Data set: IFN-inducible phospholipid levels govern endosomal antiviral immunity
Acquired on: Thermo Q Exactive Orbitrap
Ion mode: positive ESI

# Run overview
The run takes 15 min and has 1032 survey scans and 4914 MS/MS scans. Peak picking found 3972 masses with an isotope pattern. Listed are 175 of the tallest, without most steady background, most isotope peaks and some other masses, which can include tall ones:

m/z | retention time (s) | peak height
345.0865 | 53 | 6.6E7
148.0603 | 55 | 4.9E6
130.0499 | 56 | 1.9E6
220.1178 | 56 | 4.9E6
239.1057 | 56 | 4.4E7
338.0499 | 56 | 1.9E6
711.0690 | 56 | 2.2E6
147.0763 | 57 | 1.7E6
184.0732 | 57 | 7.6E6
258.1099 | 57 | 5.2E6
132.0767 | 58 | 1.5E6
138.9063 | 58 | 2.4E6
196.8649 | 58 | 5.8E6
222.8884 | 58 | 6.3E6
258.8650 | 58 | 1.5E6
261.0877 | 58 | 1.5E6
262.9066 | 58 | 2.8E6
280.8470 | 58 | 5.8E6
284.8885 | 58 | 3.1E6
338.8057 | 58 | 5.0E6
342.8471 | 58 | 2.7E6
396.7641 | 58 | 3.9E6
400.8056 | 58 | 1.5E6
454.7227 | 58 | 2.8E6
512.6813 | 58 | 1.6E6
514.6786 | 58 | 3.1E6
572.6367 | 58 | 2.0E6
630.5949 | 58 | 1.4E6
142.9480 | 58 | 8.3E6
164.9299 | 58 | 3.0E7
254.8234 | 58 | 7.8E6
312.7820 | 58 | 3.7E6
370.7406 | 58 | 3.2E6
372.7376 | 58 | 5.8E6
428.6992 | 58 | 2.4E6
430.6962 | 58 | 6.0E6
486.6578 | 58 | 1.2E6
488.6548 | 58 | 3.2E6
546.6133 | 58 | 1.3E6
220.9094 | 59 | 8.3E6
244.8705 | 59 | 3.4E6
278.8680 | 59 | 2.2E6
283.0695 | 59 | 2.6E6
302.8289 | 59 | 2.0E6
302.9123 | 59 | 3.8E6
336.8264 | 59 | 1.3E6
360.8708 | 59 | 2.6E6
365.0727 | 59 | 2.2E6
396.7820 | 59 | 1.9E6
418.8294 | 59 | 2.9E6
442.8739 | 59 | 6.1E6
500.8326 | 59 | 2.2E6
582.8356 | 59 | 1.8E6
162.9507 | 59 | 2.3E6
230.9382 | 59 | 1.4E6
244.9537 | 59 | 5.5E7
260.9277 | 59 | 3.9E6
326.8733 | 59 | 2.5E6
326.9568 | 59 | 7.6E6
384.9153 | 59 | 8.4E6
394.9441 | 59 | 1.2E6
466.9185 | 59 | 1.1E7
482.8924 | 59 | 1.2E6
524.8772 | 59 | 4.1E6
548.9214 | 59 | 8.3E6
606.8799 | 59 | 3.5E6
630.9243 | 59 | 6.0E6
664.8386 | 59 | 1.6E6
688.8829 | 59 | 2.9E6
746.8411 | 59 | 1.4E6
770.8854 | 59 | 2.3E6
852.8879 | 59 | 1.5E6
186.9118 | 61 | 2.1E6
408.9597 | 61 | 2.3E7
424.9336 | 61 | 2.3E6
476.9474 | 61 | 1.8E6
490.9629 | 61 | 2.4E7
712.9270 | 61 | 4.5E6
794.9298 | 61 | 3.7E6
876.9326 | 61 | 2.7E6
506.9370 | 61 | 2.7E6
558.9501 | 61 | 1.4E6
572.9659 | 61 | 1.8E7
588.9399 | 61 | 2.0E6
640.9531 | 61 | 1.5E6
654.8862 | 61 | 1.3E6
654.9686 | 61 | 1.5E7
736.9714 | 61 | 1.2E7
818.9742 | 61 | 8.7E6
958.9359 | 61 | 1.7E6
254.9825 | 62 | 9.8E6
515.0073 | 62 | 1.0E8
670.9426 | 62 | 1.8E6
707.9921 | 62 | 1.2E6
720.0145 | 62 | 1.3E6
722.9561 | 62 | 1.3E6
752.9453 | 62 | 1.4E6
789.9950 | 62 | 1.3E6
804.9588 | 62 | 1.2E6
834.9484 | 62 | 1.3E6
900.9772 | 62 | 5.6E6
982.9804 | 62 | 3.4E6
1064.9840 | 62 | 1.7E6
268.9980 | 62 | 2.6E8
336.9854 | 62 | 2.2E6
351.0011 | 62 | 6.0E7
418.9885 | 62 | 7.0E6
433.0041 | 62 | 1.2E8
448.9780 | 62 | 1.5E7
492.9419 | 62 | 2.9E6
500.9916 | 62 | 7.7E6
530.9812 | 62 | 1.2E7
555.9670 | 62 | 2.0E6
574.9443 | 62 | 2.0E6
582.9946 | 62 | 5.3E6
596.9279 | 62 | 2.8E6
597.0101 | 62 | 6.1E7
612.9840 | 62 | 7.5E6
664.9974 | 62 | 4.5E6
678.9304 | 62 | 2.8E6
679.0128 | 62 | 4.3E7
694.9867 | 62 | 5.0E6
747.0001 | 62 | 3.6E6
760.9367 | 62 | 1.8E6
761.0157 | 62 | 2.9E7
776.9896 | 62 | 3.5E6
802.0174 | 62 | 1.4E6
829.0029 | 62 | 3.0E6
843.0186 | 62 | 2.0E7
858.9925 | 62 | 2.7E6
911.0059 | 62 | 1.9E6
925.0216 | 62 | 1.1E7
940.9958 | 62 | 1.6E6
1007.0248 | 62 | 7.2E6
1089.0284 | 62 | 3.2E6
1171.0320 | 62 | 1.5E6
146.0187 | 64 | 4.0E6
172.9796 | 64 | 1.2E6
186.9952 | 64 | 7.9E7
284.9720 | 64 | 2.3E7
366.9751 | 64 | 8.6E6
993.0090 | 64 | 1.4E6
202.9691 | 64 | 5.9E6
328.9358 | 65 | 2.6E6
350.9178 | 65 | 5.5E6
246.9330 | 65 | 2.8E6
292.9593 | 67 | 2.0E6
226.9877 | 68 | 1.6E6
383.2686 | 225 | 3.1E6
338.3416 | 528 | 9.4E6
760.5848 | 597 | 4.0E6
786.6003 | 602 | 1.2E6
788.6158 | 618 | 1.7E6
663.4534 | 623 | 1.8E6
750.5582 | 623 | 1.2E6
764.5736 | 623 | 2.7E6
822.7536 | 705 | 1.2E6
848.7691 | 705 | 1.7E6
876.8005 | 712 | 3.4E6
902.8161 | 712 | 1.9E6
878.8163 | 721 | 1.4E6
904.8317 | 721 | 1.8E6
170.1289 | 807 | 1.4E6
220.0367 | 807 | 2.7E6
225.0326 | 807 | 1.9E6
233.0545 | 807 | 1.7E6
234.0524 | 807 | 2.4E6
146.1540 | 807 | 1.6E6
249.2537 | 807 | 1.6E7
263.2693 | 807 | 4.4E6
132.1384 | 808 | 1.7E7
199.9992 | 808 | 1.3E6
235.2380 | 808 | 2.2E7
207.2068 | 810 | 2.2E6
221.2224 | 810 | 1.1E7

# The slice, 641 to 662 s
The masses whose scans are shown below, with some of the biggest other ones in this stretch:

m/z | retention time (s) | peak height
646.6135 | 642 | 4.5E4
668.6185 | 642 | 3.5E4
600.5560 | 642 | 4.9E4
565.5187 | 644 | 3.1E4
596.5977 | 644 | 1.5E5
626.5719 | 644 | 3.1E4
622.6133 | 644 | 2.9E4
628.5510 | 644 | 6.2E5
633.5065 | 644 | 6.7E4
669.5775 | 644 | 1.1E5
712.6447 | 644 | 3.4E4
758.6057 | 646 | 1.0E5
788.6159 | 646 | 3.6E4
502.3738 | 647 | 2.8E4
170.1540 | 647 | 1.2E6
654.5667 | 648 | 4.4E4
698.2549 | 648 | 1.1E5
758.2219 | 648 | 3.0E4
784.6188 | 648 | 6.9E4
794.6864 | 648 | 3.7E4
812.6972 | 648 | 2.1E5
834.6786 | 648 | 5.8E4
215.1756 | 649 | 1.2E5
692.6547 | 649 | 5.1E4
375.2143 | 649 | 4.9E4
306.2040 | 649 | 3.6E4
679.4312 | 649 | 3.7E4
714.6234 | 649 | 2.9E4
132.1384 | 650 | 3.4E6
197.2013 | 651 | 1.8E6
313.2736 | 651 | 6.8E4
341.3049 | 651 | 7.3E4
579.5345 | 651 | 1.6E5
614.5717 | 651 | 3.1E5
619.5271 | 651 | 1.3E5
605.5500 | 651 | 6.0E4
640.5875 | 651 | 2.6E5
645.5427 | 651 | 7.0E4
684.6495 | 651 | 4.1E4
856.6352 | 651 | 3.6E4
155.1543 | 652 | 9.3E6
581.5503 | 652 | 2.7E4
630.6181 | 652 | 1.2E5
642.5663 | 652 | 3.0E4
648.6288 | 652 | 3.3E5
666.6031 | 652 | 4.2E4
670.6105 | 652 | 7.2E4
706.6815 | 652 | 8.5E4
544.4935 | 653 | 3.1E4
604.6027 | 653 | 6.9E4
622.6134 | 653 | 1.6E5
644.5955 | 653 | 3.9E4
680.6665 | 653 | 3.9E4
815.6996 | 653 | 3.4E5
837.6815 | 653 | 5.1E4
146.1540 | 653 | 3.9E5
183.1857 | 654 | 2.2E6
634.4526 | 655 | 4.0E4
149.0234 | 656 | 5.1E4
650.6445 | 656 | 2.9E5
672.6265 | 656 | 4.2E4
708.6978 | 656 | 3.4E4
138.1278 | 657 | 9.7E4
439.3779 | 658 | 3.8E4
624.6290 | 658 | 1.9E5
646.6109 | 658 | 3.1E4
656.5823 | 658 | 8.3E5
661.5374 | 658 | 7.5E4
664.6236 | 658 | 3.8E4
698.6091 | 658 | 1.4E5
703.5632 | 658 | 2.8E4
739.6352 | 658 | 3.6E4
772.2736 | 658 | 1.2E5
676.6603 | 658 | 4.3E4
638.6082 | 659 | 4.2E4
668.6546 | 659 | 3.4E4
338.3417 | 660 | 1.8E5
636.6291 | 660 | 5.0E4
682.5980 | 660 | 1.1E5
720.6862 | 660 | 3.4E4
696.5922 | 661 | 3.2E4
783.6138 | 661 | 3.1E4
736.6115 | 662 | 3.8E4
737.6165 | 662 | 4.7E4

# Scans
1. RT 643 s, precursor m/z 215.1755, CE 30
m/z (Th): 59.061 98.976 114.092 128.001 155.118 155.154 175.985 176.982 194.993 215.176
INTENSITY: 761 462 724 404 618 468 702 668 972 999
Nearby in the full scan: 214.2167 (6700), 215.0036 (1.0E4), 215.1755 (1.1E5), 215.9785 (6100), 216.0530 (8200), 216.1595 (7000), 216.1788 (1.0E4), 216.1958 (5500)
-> Best ion formula, uncertain: C11H23N2O2+. Much of the strong signal is not assigned to this ion.

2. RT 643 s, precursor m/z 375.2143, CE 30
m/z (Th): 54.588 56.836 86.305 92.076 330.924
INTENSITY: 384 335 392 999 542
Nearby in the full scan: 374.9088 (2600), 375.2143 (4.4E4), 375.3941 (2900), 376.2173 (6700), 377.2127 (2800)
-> Ion formula C17H36KO6+; adduct and structure open. This ion alone may not settle the call. Much of the strong signal is not assigned to this ion.

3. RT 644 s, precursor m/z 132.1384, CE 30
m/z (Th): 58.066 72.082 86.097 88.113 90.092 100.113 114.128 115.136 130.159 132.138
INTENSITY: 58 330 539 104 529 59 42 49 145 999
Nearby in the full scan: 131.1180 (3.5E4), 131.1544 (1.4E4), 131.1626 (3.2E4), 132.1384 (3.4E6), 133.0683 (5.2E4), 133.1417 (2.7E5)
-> Ion formula C7H18NO+; adduct and structure open. Likely class: Organonitrogen compounds.
Peak assignments: 58.066 C3H8N+ loss of C4H10O | 72.082 C4H10N+ loss of C3H8O | 86.097 C5H12N+ loss of C2H6O | 88.113 C5H14N+ loss of C2H4O | 90.092 C4H12NO+ loss of C3H6 | 100.113 C6H14N+ loss of CH4O | 114.128 C7H16N+ loss of H2O | 132.138 C7H18NO+ precursor

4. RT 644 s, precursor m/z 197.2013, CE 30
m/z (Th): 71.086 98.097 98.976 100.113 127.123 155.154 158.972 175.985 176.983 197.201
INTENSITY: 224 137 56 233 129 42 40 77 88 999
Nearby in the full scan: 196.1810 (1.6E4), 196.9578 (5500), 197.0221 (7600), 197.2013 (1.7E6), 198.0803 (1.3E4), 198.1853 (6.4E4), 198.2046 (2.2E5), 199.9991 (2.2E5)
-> Likely formula C12H24N2 ([M+H]+, ion C12H25N2+).
Peak assignments: 71.086 C5H11+ | 98.097 C6H12N+ loss of C6H13N | 100.113 C6H14N+ loss of C6H11N | 127.123 C7H15N2+ loss of C5H10 | 155.154 C9H19N2+ loss of C3H6 | 197.201 C12H25N2+ precursor

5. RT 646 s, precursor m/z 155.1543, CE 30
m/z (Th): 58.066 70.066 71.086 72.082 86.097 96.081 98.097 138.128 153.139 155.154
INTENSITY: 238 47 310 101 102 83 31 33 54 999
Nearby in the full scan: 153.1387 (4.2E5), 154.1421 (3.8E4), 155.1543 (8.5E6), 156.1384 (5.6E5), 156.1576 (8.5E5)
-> Ion formula C9H19N2+; adduct and structure open.
Peak assignments: 58.066 C3H8N+ loss of C6H11N | 70.066 C4H8N+ loss of C5H11N | 71.086 C5H11+ loss of C4H8N2 | 72.082 C4H10N+ loss of C5H9N | 86.097 C5H12N+ loss of C4H7N | 96.081 C6H10N+ loss of C3H9N | 98.097 C6H12N+ loss of C3H7N | 138.128 C9H16N+ loss of NH3 | 155.154 C9H19N2+ precursor

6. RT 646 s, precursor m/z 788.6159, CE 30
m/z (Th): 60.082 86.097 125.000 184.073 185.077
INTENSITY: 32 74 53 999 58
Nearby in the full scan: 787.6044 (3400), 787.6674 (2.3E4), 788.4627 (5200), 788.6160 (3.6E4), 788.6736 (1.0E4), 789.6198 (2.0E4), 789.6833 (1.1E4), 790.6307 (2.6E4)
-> Level 3: PC 36:1 | C44H86NO8P | [M+H]+.
Peak assignments: 86.097 C5H12N+ | 125.000 C2H6O4P+ | 184.073 C5H15NO4P+

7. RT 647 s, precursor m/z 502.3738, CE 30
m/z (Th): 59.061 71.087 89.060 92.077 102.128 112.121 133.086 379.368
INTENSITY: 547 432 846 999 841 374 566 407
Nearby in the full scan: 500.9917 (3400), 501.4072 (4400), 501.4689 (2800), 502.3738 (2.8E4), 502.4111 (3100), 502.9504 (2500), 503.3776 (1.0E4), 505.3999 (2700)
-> Best ion formula, uncertain: C27H52NO7+. The call may need more than this one scan.
Peak assignments: 71.087 C5H11+

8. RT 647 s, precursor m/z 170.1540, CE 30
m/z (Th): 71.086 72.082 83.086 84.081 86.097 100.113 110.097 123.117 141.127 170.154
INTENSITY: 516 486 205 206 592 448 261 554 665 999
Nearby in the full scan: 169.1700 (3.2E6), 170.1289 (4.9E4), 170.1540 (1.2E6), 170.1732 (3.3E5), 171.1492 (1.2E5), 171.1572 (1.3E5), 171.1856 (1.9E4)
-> Likely formula C10H19NO ([M+H]+, ion C10H20NO+).
Peak assignments: 71.086 C5H11+ loss of C5H9NO | 72.082 C4H10N+ loss of C6H10O | 83.086 C6H11+ loss of C4H9NO | 84.081 C5H10N+ loss of C5H10O | 86.097 C5H12N+ loss of C5H8O | 100.113 C6H14N+ loss of C4H6O | 110.097 C7H12N+ loss of C3H8O | 123.117 C9H15+ loss of CH5NO | 141.127 C9H17O+ loss of CH3N | 170.154 C10H20NO+ precursor

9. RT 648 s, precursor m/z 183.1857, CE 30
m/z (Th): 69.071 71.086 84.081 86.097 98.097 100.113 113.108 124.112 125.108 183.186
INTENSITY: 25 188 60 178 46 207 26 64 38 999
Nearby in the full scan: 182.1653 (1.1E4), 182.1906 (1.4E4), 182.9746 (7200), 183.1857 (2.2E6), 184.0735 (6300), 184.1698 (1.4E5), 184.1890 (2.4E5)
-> Ion formula C11H23N2+; adduct and structure open.
Peak assignments: 69.071 C5H9+ | 71.086 C5H11+ | 84.081 C5H10N+ loss of C6H13N | 86.097 C5H12N+ loss of C6H11N | 98.097 C6H12N+ loss of C5H11N | 100.113 C6H14N+ loss of C5H9N | 113.108 C6H13N2+ loss of C5H10 | 124.112 C8H14N+ loss of C3H9N | 125.108 C7H13N2+ loss of C4H10 | 183.186 C11H23N2+ precursor

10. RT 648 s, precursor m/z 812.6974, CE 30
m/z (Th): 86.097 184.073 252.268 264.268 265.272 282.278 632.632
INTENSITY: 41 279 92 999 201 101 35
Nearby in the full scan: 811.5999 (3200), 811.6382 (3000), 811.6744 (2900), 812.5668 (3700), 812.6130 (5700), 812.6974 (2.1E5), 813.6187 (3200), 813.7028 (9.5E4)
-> [M+H]+ of HexCer 18:1;O2/24:0, C48H93NO8 (rule-based lipid annotation).

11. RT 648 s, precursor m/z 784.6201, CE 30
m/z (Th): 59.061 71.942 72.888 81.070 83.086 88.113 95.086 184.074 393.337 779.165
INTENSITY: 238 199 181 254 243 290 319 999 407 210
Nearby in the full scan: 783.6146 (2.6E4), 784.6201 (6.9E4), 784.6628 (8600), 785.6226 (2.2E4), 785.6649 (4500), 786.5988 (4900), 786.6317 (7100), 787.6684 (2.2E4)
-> Best ion formula, uncertain: C45H87NO7P+. Likely class: Glycerophospholipids. A better scan would help confirm this.
Peak assignments: 81.070 C6H9+ | 83.086 C6H11+ | 88.113 C5H14N+ | 95.086 C7H11+ | 184.074 C5H15NO4P+ | 393.337 C25H45O3+

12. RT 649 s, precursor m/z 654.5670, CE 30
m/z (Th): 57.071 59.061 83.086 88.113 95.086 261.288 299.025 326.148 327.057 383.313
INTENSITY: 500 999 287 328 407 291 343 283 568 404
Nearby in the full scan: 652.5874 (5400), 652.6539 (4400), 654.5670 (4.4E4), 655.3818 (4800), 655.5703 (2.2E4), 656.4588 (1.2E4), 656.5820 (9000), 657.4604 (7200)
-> Best ion formula, uncertain: C39H76NO6+. A better scan would help confirm this. Much of the strong signal is not assigned to this ion.

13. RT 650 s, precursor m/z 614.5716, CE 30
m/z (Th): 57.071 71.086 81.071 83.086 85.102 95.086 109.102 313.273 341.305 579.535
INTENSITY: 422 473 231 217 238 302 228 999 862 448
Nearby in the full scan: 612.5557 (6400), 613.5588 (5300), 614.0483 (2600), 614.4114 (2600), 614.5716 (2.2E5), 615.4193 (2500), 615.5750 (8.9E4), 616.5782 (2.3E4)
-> diacylglycerol; DG 16:0_18:0; C37H72O5; [M+NH4]+.
Peak assignments: 57.071 C4H9+ | 71.086 C5H11+ | 81.071 C6H9+ | 83.086 C6H11+ | 85.102 C6H13+ | 95.086 C7H11+ | 109.102 C8H13+ | 341.305 C21H41O3+ | 579.535 C37H71O4+ loss of H2O + NH3

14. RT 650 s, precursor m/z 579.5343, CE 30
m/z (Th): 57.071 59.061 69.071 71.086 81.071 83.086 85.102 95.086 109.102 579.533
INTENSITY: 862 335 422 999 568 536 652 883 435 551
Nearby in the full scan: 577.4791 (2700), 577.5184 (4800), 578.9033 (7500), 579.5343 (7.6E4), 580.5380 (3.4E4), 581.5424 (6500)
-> Appears at about the same time as scan 13, and the two masses fit one molecule, C37H72O5, as [M+NH4]+ there and [M+H-H2O]+ here. Without that clue: Fragments with one fitting formula: 109.102 C8H13+, 95.086 C7H11+, 85.102 C6H13+, 83.086 C6H11+, 81.071 C6H9+, 71.086 C5H11+.

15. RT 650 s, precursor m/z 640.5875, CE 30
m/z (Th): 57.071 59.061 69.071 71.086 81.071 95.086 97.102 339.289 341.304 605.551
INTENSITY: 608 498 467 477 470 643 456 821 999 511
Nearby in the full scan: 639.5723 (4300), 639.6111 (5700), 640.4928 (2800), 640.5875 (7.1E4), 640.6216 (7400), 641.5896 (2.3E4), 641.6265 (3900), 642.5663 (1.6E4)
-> Ion formula C39H78NO5+; adduct and structure open. Likely class: Glycerolipids.
Peak assignments: 57.071 C4H9+ | 69.071 C5H9+ | 71.086 C5H11+ | 81.071 C6H9+ | 95.086 C7H11+ | 97.102 C7H13+ | 605.551 C39H73O4+ loss of H2O + NH3

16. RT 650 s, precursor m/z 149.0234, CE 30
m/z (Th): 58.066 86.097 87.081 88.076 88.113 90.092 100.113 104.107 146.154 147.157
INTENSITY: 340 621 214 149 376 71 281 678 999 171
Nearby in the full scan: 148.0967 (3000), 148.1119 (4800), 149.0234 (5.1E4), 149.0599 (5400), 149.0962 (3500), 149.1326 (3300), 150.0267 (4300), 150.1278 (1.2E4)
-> Unknown.

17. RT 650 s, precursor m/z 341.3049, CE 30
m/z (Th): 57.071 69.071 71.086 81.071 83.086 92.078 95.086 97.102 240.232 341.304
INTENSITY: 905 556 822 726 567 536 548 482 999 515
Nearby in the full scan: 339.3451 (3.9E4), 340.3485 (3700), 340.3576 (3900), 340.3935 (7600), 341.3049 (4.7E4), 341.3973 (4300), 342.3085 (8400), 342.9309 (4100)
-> Comes out with scan 13, whose fragments include this mass, so it may be a piece broken off in the ion source. Without that clue: Ion formula C21H41O3+; adduct and structure open. Possibly formed in the source.
Peak assignments: 57.071 C4H9+ | 69.071 C5H9+ | 71.086 C5H11+ | 81.071 C6H9+ | 83.086 C6H11+ | 95.086 C7H11+ | 97.102 C7H13+ | 341.304 C21H41O3+ precursor

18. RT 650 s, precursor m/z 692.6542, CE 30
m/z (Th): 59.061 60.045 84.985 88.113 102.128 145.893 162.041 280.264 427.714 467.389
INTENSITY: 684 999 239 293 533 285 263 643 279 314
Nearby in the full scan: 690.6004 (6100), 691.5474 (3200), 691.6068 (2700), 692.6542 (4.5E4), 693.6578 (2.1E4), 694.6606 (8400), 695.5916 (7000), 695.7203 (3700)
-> Fragments with one fitting formula: 102.128 C6H16N+, 88.113 C5H14N+.

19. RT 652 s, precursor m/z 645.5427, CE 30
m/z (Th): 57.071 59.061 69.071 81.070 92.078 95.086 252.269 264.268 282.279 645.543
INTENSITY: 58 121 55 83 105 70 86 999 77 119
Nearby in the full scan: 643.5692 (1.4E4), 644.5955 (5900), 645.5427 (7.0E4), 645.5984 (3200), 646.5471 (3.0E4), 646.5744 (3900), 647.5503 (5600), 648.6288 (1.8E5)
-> Elutes with scan 15, and the two masses fit one molecule, C39H74O5, as [M+NH4]+ there and [M+Na]+ here. That would make the ion C39H74NaO5+.

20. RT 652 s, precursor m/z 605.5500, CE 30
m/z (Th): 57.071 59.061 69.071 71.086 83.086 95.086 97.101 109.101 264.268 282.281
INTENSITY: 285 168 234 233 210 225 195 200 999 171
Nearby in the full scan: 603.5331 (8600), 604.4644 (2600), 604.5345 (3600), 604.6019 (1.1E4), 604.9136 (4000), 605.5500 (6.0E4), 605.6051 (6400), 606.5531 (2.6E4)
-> Appears at about the same time as scan 15, and the two masses fit one molecule, C39H74O5, as [M+NH4]+ there and [M+H-H2O]+ here. The ion is then C39H73O4+.
Peak assignments: 57.071 C4H9+ | 69.071 C5H9+ | 71.086 C5H11+ | 83.086 C6H11+ | 95.086 C7H11+ | 97.101 C7H13+ | 109.101 C8H13+

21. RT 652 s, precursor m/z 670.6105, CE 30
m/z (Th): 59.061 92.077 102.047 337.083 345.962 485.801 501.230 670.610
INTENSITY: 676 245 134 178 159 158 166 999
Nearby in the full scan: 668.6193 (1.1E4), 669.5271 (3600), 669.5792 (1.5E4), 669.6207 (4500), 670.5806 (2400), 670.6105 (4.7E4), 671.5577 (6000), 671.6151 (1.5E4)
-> Ion formula C42H81NNaO3+; adduct and structure open. This ion alone may not settle the call. Much of the strong signal is not assigned to this ion.

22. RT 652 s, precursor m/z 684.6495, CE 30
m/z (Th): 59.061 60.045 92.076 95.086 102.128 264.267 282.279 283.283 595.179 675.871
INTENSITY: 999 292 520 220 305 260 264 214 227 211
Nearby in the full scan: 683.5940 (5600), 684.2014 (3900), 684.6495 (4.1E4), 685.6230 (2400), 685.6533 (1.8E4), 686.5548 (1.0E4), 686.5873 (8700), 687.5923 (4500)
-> Best ion formula, uncertain: C42H86NO5+. Much of the strong signal is not assigned to this ion.

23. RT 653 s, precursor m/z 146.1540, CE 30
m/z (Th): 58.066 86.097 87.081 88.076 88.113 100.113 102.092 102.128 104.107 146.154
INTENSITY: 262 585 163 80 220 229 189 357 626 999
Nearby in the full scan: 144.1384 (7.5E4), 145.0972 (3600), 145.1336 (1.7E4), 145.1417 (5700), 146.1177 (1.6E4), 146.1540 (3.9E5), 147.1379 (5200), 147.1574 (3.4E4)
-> Ion formula C8H20NO+; adduct and structure open. Likely class: Organonitrogen compounds.
Peak assignments: 58.066 C3H8N+ loss of C5H12O | 86.097 C5H12N+ loss of C3H8O | 87.081 C5H11O+ loss of C3H9N | 88.076 C4H10NO+ loss of C4H10 | 88.113 C5H14N+ loss of C3H6O | 100.113 C6H14N+ loss of C2H6O | 102.092 C5H12NO+ loss of C3H8 | 102.128 C6H16N+ loss of C2H4O | 104.107 C5H14NO+ loss of C3H6 | 146.154 C8H20NO+ precursor

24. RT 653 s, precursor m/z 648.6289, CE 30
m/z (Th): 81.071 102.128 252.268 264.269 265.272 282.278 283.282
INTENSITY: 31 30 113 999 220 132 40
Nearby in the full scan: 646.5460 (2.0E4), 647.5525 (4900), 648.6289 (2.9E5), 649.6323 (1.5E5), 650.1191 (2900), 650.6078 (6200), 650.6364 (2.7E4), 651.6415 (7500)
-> Cer 18:1;O2/24:1, C42H81NO3, [M+H]+; ceramide by its class-specific fragments.
Peak assignments: 264.269 C18H34N+

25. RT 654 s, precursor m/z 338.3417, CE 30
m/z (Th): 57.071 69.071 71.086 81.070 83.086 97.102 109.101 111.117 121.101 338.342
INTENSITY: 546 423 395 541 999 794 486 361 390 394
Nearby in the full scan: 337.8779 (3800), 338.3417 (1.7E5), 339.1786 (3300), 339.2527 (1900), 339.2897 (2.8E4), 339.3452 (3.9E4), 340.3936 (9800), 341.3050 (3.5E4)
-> Likely the lipid FA 22:1 amide (C22H43NO, [M+H]+).
Peak assignments: 57.071 C4H9+ | 69.071 C5H9+ | 71.086 C5H11+ | 81.070 C6H9+ | 83.086 C6H11+ | 97.102 C7H13+ | 109.101 C8H13+ | 111.117 C8H15+ | 121.101 C9H13+ | 338.342 C22H44NO+ precursor

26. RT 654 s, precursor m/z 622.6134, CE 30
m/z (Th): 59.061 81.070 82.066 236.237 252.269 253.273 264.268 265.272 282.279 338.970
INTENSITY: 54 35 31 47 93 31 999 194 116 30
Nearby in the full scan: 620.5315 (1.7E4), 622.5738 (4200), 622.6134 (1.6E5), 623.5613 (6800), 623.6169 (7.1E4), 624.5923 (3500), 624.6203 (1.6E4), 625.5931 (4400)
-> Cer 18:1;O2/22:0, C40H79NO3, [M+H]+; ceramide by its class-specific fragments. Double-bond positions are not determined.
Peak assignments: 252.269 C17H34N+ | 264.268 C18H34N+ | 282.279 C18H36NO+

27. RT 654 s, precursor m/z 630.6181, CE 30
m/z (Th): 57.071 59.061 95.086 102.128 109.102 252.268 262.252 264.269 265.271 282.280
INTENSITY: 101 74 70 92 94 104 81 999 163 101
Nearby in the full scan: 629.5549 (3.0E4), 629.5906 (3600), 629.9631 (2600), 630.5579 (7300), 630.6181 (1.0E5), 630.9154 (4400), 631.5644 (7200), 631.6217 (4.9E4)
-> The fragments point to ceramide: Cer 18:1;O2/24:1, C42H81NO3, [M+H-H2O]+.
Peak assignments: 57.071 C4H9+ | 95.086 C7H11+ | 102.128 C6H16N+ | 109.102 C8H13+ | 264.269 C18H34N+ | 282.280 C18H36NO+

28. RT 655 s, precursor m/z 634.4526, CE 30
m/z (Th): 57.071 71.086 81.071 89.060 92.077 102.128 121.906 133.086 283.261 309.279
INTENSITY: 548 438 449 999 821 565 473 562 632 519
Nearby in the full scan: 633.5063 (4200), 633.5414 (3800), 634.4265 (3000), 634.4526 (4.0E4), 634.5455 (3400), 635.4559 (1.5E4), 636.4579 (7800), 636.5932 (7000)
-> Ion formula C33H64NO10+; adduct and structure open. Likely class: Phenol ethers.
Peak assignments: 57.071 C4H9+ | 71.086 C5H11+ | 81.071 C6H9+ | 89.060 C4H9O2+ | 133.086 C6H13O3+

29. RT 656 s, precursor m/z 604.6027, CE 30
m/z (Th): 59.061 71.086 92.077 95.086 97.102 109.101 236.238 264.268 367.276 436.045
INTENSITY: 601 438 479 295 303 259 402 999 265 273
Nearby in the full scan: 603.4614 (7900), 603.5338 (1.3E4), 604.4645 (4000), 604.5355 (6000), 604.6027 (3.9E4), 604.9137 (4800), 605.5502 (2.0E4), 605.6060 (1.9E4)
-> Cer 40:1;O2, C40H79NO3, [M+H-H2O]+; ceramide by its class-specific fragments.
Peak assignments: 71.086 C5H11+ | 95.086 C7H11+ | 97.102 C7H13+ | 109.101 C8H13+ | 236.238 C16H30N+

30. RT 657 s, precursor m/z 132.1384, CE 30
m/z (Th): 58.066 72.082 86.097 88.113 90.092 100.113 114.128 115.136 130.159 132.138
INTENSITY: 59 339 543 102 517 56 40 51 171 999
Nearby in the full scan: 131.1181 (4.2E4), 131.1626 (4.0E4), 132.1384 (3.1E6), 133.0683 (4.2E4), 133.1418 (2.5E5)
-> Ion formula C7H18NO+; adduct and structure open. Likely class: Organonitrogen compounds.
Peak assignments: 58.066 C3H8N+ loss of C4H10O | 72.082 C4H10N+ loss of C3H8O | 86.097 C5H12N+ loss of C2H6O | 88.113 C5H14N+ loss of C2H4O | 90.092 C4H12NO+ loss of C3H6 | 100.113 C6H14N+ loss of CH4O | 114.128 C7H16N+ loss of H2O | 132.138 C7H18NO+ precursor

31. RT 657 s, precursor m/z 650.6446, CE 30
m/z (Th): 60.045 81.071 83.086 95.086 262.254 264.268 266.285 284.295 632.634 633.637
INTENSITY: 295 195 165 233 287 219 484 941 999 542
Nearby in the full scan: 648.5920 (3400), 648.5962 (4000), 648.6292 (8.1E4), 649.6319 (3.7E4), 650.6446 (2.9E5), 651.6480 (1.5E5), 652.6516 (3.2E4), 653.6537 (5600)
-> Ion formula C42H84NO3+; adduct and structure open.

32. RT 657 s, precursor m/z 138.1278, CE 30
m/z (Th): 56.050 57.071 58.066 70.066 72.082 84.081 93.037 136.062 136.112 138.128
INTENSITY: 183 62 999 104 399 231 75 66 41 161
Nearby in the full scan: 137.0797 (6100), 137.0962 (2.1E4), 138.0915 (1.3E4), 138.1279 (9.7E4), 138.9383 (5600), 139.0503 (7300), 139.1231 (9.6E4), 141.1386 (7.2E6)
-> Ion formula C9H16N+; adduct and structure open.
Peak assignments: 56.050 C3H6N+ loss of C6H10 | 57.071 C4H9+ loss of C5H7N | 58.066 C3H8N+ loss of C6H8 | 70.066 C4H8N+ loss of C5H8 | 72.082 C4H10N+ loss of C5H6 | 84.081 C5H10N+ loss of C4H6 | 138.128 C9H16N+ precursor

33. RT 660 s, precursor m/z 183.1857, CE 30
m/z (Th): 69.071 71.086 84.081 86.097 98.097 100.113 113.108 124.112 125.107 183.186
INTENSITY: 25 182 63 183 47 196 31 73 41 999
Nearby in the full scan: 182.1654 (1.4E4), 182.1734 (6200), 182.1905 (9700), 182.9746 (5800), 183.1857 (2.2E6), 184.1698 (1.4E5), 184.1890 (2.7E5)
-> Ion formula C11H23N2+; adduct and structure open.
Peak assignments: 69.071 C5H9+ | 71.086 C5H11+ | 84.081 C5H10N+ loss of C6H13N | 86.097 C5H12N+ loss of C6H11N | 98.097 C6H12N+ loss of C5H11N | 100.113 C6H14N+ loss of C5H9N | 113.108 C6H13N2+ loss of C5H10 | 124.112 C8H14N+ loss of C3H9N | 125.107 C7H13N2+ loss of C4H10 | 183.186 C11H23N2+ precursor

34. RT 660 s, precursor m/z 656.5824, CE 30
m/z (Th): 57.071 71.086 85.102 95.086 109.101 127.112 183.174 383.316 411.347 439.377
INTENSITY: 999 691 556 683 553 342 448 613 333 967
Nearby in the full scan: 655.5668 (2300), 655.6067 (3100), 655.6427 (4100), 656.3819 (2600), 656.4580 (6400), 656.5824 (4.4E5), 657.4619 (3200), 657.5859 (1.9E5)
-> triacylglycerol; TG 36:0; C39H74O6; [M+NH4]+.
Peak assignments: 57.071 C4H9+ | 71.086 C5H11+ | 85.102 C6H13+ | 95.086 C7H11+ | 109.101 C8H13+ | 127.112 C8H15O+ | 183.174 C12H23O+ | 383.316 C23H43O4+ | 411.347 C25H47O4+

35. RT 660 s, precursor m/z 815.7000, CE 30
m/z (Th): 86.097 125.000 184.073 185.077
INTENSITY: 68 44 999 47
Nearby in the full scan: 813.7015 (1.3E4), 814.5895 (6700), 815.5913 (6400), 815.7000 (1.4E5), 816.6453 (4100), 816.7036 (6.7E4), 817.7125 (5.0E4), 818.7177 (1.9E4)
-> Fragments are those of a sphingomyelin. Mass fits SM 42:1;O2, C47H95N2O6P, as [M+H]+.
Peak assignments: 86.097 C5H12N+ | 125.000 C2H6O4P+ | 184.073 C5H15NO4P+

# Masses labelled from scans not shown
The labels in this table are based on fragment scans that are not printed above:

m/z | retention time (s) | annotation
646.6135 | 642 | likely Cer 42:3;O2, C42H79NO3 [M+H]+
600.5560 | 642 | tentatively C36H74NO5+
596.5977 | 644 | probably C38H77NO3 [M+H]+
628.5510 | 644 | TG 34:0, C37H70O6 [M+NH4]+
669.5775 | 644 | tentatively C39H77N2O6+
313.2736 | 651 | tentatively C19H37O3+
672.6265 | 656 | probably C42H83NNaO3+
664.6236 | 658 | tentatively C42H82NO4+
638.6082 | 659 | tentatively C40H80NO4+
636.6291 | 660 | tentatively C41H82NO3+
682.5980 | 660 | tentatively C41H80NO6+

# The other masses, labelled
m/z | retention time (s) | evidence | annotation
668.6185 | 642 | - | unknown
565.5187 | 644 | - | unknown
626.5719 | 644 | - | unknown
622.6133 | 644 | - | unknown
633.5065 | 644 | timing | probably [M+Na]+ of the molecule that gives 628.5510 (TG 34:0)
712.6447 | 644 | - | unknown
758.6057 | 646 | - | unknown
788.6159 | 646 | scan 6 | PC 36:1, C44H86NO8P [M+H]+
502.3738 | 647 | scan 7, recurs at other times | tentatively C27H52NO7+ (perhaps background, or a peak's tail)
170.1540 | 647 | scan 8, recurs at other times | probably C10H19NO [M+H]+ (perhaps background, or a peak's tail)
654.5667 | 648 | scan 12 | tentatively C39H76NO6+ (the spectrum may be mixed)
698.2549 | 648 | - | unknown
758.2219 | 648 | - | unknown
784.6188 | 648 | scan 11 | tentatively C45H87NO7P+
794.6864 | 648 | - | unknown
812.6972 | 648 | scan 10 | HexCer 18:1;O2/24:0, C48H93NO8 [M+H]+
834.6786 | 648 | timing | probably [M+Na]+ of the molecule that gives 812.6972 (HexCer 18:1;O2/24:0)
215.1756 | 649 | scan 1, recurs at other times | tentatively C11H23N2O2+ (the spectrum may be mixed) (perhaps background, or a peak's tail)
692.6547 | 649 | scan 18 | unknown
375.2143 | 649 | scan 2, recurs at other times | probably C17H36KO6+ (the spectrum may be mixed) (perhaps background, or a peak's tail)
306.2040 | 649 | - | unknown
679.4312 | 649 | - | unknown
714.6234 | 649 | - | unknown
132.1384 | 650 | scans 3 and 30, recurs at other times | C7H18NO+ (perhaps background, or a peak's tail)
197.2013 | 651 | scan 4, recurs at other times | probably C12H24N2 [M+H]+ (perhaps background, or a peak's tail)
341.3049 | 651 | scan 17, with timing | C21H41O3+, probably an in-source fragment of the molecule that gives 614.5717 (DG 16:0_18:0)
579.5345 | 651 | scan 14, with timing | probably [M+H-H2O]+ of the molecule that gives 614.5717 (DG 16:0_18:0)
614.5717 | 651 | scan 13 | DG 16:0_18:0, C37H72O5 [M+NH4]+
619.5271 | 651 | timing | probably [M+Na]+ of the molecule that gives 614.5717 (DG 16:0_18:0)
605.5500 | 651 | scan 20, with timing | probably [M+H-H2O]+ of the molecule that gives 640.5875 (C39H74O5)
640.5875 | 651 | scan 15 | C39H78NO5+, which with 645.5427 and 605.5500 fits [M+NH4]+ of C39H74O5
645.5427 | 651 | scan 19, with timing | probably [M+Na]+ of the molecule that gives 640.5875 (C39H74O5)
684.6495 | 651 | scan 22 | tentatively C42H86NO5+ (the spectrum may be mixed)
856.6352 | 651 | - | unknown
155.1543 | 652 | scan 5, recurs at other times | C9H19N2+ (perhaps background, or a peak's tail)
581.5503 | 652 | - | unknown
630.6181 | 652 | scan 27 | Cer 18:1;O2/24:1, C42H81NO3 [M+H-H2O]+
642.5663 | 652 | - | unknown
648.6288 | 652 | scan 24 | Cer 18:1;O2/24:1, C42H81NO3 [M+H]+
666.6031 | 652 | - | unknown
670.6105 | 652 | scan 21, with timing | probably [M+Na]+ of the molecule that gives 648.6288 (Cer 18:1;O2/24:1)
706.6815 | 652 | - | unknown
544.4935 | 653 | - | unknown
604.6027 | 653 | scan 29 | Cer 40:1;O2, C40H79NO3 [M+H-H2O]+
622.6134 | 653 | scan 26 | Cer 18:1;O2/22:0, C40H79NO3 [M+H]+
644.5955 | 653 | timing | probably [M+Na]+ of the molecule that gives 622.6134 (Cer 18:1;O2/22:0)
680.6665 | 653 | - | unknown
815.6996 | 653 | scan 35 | SM 42:1;O2, C47H95N2O6P [M+H]+
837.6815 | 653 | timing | probably [M+Na]+ of the molecule that gives 815.6996 (SM 42:1;O2)
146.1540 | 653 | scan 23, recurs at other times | C8H20NO+ (perhaps background, or a peak's tail)
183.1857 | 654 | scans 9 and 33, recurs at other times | C11H23N2+ (perhaps background, or a peak's tail)
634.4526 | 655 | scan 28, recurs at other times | C33H64NO10+ (perhaps background, or a peak's tail)
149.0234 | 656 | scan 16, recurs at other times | unknown (perhaps background, or a peak's tail)
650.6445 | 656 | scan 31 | probably C42H84NO3+
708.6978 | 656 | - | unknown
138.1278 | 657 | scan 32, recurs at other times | C9H16N+ (perhaps background, or a peak's tail)
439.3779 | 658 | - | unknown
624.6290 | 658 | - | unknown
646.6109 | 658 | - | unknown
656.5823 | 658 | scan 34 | TG 36:0, C39H74O6 [M+NH4]+
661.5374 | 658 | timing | probably [M+Na]+ of the molecule that gives 656.5823 (TG 36:0)
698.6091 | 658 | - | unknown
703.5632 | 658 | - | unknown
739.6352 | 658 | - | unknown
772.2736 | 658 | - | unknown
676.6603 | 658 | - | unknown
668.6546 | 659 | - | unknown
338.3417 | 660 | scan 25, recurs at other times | likely FA 22:1 amide, C22H43NO [M+H]+, usually a lab contaminant (perhaps background, or a peak's tail)
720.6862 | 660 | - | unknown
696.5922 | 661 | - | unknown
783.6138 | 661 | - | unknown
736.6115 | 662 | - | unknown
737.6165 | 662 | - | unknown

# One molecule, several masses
- At 644 s, 2 masses probably come from one molecule, TG 34:0 (C37H70O6): 628.5510 [M+NH4]+ and 633.5065 [M+Na]+.
- At 648 s, 2 masses probably come from one molecule, HexCer 18:1;O2/24:0 (C48H93NO8): 812.6972 [M+H]+ and 834.6786 [M+Na]+.
- At 651 s, 4 masses probably come from one molecule, DG 16:0_18:0 (C37H72O5): 614.5717 [M+NH4]+, 619.5271 [M+Na]+, 579.5345 [M+H-H2O]+ and 341.3049 fragment.
- At 651 s, 3 masses probably come from one molecule, C39H74O5: 640.5875 [M+NH4]+, 645.5427 [M+Na]+ and 605.5500 [M+H-H2O]+.
- At 652 s, 2 masses probably come from one molecule, Cer 18:1;O2/24:1 (C42H81NO3): 648.6288 [M+H]+ and 670.6105 [M+Na]+.
- At 653 s, 2 masses probably come from one molecule, SM 42:1;O2 (C47H95N2O6P): 815.6996 [M+H]+ and 837.6815 [M+Na]+.
- At 653 s, 2 masses probably come from one molecule, Cer 18:1;O2/22:0 (C40H79NO3): 622.6134 [M+H]+ and 644.5955 [M+Na]+.
- At 658 s, 2 masses probably come from one molecule, TG 36:0 (C39H74O6): 656.5823 [M+NH4]+ and 661.5374 [M+Na]+.